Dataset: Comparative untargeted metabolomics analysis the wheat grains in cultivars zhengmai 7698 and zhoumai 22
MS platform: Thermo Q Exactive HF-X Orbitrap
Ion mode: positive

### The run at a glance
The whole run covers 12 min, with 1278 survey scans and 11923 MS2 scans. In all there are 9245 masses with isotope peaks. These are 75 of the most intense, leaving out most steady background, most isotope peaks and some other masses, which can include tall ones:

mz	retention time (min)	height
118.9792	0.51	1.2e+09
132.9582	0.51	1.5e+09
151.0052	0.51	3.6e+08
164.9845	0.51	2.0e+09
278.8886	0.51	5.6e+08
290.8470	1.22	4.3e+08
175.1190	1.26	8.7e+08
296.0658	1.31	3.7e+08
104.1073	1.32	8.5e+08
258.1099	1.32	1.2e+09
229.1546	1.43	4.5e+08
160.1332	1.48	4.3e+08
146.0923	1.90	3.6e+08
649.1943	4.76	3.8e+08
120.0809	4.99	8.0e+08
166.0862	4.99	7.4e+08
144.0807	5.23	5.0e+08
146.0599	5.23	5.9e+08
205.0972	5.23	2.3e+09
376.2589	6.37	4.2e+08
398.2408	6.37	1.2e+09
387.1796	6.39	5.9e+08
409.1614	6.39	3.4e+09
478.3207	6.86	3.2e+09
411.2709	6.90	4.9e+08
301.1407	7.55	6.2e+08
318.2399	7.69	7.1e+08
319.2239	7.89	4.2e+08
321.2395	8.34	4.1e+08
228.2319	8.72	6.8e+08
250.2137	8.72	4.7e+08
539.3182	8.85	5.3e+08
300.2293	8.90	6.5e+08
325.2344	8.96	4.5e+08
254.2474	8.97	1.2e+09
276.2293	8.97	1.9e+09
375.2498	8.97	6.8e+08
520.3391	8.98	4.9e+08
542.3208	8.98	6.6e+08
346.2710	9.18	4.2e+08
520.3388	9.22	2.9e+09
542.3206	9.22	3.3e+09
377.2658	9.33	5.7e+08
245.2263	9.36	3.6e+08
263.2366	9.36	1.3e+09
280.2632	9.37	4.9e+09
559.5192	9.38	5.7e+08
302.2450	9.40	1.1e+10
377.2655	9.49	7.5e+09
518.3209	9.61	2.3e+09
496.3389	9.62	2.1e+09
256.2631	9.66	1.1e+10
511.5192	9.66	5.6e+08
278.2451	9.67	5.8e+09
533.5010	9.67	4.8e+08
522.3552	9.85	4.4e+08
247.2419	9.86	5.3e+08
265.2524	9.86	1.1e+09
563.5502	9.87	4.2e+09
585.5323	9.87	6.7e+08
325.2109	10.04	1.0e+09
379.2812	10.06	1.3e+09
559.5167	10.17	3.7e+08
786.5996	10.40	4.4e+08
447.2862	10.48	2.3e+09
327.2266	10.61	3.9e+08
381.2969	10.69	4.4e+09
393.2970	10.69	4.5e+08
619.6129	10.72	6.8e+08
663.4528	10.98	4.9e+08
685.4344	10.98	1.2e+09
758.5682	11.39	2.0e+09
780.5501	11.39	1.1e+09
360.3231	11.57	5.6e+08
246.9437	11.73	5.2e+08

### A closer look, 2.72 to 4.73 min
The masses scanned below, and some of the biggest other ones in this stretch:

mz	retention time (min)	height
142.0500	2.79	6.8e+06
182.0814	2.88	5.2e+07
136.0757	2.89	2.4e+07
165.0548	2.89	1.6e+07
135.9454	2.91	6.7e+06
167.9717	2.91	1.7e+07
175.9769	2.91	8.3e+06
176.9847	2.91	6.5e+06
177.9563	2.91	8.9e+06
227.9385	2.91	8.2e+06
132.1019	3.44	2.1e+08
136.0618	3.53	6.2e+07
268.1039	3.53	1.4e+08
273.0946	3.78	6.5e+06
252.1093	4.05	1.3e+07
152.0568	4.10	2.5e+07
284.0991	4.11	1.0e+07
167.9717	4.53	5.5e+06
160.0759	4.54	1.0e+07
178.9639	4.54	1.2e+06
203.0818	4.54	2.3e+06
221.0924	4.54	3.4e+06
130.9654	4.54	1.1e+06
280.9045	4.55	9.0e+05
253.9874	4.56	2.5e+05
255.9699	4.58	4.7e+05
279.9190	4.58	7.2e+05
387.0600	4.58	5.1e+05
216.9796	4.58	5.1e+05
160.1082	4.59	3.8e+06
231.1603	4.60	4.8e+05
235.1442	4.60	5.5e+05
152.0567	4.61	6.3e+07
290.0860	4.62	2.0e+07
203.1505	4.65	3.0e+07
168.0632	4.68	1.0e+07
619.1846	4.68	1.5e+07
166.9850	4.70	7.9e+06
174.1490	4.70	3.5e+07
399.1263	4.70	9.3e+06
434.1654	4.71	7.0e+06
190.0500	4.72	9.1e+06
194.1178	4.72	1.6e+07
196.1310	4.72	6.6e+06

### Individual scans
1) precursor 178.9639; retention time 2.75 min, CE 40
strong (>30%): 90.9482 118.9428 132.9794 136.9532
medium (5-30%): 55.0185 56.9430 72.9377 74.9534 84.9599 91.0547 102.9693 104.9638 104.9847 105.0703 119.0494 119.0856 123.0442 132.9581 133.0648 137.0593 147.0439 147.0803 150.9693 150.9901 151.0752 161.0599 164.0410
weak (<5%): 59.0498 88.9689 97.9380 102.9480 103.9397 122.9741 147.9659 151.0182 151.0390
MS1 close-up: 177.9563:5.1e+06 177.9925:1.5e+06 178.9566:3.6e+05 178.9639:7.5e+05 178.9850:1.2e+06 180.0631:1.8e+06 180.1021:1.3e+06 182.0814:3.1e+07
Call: Likely inorganic or metal-containing ion. Estimated probability 0.80. The spectrum may be mixed.

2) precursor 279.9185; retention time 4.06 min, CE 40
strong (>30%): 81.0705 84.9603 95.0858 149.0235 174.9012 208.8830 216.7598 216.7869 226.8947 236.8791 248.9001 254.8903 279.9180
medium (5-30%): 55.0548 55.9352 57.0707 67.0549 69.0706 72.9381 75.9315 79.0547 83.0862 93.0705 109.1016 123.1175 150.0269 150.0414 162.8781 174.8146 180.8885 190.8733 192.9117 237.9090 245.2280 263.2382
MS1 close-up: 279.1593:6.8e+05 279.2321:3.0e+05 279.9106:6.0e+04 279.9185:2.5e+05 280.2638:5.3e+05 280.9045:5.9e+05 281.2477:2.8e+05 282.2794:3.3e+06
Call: By mass alone: 79.0547 C6H7+, 69.0706 C5H9+, 67.0549 C5H7+, 57.0707 C4H9+, 55.0548 C4H7+. The spectrum may be mixed.

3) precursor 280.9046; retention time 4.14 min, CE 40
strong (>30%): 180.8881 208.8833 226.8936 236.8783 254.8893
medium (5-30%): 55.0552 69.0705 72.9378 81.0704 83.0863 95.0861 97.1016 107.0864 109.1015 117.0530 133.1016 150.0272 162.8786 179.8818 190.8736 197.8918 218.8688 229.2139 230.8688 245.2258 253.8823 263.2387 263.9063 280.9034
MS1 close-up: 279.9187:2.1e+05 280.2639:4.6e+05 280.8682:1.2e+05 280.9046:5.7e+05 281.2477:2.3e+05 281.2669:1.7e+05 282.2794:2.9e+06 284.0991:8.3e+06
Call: Likely inorganic or metal-containing ion. Estimated probability 0.80. The spectrum may be mixed.

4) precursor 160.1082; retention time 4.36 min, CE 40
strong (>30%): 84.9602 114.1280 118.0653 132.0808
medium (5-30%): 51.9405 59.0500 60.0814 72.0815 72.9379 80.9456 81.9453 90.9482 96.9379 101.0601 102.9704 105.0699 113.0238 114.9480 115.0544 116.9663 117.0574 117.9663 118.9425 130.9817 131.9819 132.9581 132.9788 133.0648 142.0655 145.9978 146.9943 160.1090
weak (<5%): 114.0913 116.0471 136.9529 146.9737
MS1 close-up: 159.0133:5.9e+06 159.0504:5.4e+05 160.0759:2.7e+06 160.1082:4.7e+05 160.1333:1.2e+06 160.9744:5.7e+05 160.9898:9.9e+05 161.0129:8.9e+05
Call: Tentative composition C6H14N3O2+. The call may need more than this one scan. The spectrum may be mixed.

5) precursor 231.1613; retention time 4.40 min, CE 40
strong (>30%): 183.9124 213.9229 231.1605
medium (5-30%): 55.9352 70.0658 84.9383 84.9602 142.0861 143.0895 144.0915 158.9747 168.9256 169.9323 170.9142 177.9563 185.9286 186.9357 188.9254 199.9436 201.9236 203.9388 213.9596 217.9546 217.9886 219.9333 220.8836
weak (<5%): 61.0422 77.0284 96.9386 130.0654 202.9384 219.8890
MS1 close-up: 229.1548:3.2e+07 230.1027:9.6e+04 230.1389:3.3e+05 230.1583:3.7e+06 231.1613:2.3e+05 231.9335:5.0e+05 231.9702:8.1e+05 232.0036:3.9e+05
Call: Tentative composition C11H21N2O3+. The selected precursor is its M+2 isotope peak. The spectrum may be mixed.

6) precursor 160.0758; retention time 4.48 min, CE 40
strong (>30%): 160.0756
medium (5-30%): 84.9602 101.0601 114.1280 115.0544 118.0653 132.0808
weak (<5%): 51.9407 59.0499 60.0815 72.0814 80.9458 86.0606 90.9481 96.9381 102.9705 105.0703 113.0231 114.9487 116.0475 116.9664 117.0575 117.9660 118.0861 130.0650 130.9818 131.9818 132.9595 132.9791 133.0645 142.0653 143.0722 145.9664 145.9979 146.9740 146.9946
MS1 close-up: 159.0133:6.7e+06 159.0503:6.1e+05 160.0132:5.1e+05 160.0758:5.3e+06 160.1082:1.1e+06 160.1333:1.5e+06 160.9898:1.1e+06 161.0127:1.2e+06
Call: Tentative composition C10H10NO+. May be an in-source fragment.

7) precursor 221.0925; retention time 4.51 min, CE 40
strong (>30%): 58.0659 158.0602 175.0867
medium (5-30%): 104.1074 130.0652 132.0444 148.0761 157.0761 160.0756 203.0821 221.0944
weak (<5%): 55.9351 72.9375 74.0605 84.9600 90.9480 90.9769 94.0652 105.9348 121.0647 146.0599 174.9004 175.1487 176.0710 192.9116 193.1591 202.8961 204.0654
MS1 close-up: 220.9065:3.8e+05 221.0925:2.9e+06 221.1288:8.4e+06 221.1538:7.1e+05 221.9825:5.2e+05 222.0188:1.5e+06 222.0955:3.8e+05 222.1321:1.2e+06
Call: C11H13N2O3+; most likely C11H12N2O3 as [M+H]+. No structure assigned. Estimated probability 0.86. The spectrum may be mixed.
Chance of each structure for C11H12N2O3 [M+H]+:
  Oxindolylalanine, NC(CC1C(=O)Nc2ccccc21)C(=O)O 30%
  5-hydroxy-l-tryptophan, NC(Cc1c[nH]c2ccc(O)cc12)C(=O)O 15%
  O=C(O)C1CC2c3ccccc3NOC2N1 3%
  something else 52%
Peaks:
  58.0659 = C3H8N+
  130.0652 = C9H8N+ (loss of C2H5NO3)
  132.0444 = C8H6NO+ (loss of C3H7NO2)
  148.0761 = C9H10NO+ (loss of C2H3NO2)
  157.0761 = C10H9N2+ (loss of CH2O2 + H2O)
  158.0602 = C10H8NO+ (loss of CH5NO2)
  160.0756 = C10H10NO+ (loss of CH3NO2)
  175.0867 = C10H11N2O+ (loss of CH2O2)
  203.0821 = C11H11N2O2+ (loss of H2O)
  221.0944 = C11H13N2O3+ precursor

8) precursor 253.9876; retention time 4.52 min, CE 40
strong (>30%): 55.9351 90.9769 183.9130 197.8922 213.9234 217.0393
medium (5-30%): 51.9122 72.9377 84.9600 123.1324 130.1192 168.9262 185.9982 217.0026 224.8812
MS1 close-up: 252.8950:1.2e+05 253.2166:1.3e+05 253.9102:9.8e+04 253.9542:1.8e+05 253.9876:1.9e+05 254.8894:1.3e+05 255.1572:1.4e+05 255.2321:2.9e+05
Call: Likely inorganic or metal-containing ion. Estimated probability 0.65. The spectrum may be mixed.

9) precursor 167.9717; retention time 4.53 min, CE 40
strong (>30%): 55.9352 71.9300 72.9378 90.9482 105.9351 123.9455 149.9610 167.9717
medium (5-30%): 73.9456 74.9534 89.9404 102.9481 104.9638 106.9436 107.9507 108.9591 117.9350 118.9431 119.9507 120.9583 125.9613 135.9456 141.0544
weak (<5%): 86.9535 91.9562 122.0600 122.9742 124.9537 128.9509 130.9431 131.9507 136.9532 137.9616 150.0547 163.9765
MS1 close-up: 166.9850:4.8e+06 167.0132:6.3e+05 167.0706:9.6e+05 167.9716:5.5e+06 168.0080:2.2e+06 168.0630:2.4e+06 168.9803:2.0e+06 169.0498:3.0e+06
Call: Likely inorganic or metal-containing ion. Estimated probability 0.80.

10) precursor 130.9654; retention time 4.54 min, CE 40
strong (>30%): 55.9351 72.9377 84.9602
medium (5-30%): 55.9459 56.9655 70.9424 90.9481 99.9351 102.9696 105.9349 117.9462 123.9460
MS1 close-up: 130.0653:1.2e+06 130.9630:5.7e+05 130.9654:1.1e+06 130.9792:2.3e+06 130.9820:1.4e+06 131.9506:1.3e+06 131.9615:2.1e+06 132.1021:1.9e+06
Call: Likely inorganic or metal-containing ion. Estimated probability 0.80. The spectrum may be mixed.

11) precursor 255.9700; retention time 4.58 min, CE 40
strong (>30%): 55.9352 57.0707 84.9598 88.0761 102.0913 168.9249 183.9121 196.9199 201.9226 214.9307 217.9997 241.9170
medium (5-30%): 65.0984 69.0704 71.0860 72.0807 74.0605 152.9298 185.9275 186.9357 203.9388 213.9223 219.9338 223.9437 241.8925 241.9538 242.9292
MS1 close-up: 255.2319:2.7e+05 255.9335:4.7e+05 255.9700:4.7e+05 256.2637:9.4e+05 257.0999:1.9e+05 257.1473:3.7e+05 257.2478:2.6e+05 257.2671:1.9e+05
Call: Likely inorganic or metal-containing ion. Estimated probability 0.80. The spectrum may be mixed.

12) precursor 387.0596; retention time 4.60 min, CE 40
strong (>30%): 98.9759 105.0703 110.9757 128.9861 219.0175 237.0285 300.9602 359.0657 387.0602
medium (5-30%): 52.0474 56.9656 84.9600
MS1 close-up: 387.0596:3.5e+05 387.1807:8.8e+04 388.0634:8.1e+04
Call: Precursor loses CO to 359.0657. By mass alone: 105.0703 C8H9+.

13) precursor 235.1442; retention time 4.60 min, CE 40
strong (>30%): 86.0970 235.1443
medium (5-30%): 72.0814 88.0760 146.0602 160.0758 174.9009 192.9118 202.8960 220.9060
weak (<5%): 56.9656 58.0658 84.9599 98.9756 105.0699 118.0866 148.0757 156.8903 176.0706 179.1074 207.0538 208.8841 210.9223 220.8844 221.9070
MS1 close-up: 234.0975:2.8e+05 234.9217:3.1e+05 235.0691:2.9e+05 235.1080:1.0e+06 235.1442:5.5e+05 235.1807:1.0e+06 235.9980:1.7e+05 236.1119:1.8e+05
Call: The ion is C13H19N2O2+. This ion alone may not settle the call. Estimated probability 0.94.
Peaks:
  58.0658 = C3H8N+
  72.0814 = C4H10N+
  86.0970 = C5H12N+
  88.0760 = C4H10NO+
  146.0602 = C9H8NO+ (loss of C4H11NO)
  160.0758 = C10H10NO+ (loss of C3H9NO)
  235.1443 = C13H19N2O2+ precursor

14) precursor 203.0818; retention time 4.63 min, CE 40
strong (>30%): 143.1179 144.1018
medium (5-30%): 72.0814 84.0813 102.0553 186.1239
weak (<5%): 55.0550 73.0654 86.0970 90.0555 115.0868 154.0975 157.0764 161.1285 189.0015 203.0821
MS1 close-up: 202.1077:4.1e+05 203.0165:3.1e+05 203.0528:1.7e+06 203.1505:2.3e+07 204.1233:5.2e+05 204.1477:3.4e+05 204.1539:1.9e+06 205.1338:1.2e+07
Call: Tentative composition C11H11N2O2+. This ion alone may not settle the call. Some main peaks are unassigned, so the spectrum may be mixed. The spectrum may be mixed.

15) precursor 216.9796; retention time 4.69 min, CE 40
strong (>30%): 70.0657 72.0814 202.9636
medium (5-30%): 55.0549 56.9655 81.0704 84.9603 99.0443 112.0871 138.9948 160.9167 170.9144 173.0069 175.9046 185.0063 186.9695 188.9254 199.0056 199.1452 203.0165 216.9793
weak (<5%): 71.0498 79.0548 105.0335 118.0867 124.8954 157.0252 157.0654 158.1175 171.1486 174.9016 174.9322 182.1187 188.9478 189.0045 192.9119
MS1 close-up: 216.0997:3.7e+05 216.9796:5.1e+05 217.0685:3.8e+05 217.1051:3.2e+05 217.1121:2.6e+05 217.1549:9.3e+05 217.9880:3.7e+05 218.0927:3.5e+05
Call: Likely inorganic or metal-containing ion. A better scan would help confirm this. Estimated probability 0.78. The spectrum may be mixed.

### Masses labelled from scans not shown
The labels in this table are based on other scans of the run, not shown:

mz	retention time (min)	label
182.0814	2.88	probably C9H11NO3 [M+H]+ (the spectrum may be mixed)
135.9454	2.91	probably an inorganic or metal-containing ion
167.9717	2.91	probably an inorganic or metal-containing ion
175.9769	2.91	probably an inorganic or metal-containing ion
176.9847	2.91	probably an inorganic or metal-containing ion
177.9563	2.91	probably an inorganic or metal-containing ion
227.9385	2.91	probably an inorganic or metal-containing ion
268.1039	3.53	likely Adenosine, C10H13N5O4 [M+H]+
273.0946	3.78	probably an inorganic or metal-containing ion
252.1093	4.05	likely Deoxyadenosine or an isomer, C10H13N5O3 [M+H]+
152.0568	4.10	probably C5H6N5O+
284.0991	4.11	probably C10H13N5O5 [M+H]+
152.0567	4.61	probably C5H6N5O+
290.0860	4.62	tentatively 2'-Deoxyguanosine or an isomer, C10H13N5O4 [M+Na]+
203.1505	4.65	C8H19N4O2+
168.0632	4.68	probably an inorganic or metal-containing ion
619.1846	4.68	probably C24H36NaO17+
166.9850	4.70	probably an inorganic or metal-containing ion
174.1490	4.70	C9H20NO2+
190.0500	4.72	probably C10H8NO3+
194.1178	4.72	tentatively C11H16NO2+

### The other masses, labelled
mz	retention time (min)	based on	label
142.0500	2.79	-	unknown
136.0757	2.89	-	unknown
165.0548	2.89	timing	probably [M+H-NH3]+ of the molecule that gives 182.0814 (C9H11NO3)
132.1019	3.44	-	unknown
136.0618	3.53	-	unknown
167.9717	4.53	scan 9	probably an inorganic or metal-containing ion
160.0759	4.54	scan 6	tentatively C10H10NO+
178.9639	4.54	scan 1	probably an inorganic or metal-containing ion
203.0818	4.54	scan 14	tentatively C11H11N2O2+ (the spectrum may be mixed)
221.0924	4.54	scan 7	probably C11H12N2O3 [M+H]+ (the spectrum may be mixed)
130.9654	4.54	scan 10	probably an inorganic or metal-containing ion
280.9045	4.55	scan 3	probably an inorganic or metal-containing ion
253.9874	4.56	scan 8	probably an inorganic or metal-containing ion
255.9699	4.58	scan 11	probably an inorganic or metal-containing ion
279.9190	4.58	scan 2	unknown
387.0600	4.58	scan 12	unknown
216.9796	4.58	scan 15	probably an inorganic or metal-containing ion
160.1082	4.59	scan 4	tentatively C6H14N3O2+ (the spectrum may be mixed)
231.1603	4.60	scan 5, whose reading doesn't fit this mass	unknown
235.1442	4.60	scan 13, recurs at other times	probably C13H19N2O2+ (perhaps background, or a peak's tail)
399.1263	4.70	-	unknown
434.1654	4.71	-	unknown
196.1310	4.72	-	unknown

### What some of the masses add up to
- At 2.88 min, 2 masses probably come from one molecule, C9H11NO3: 182.0814 [M+H]+ and 165.0548 [M+H-NH3]+.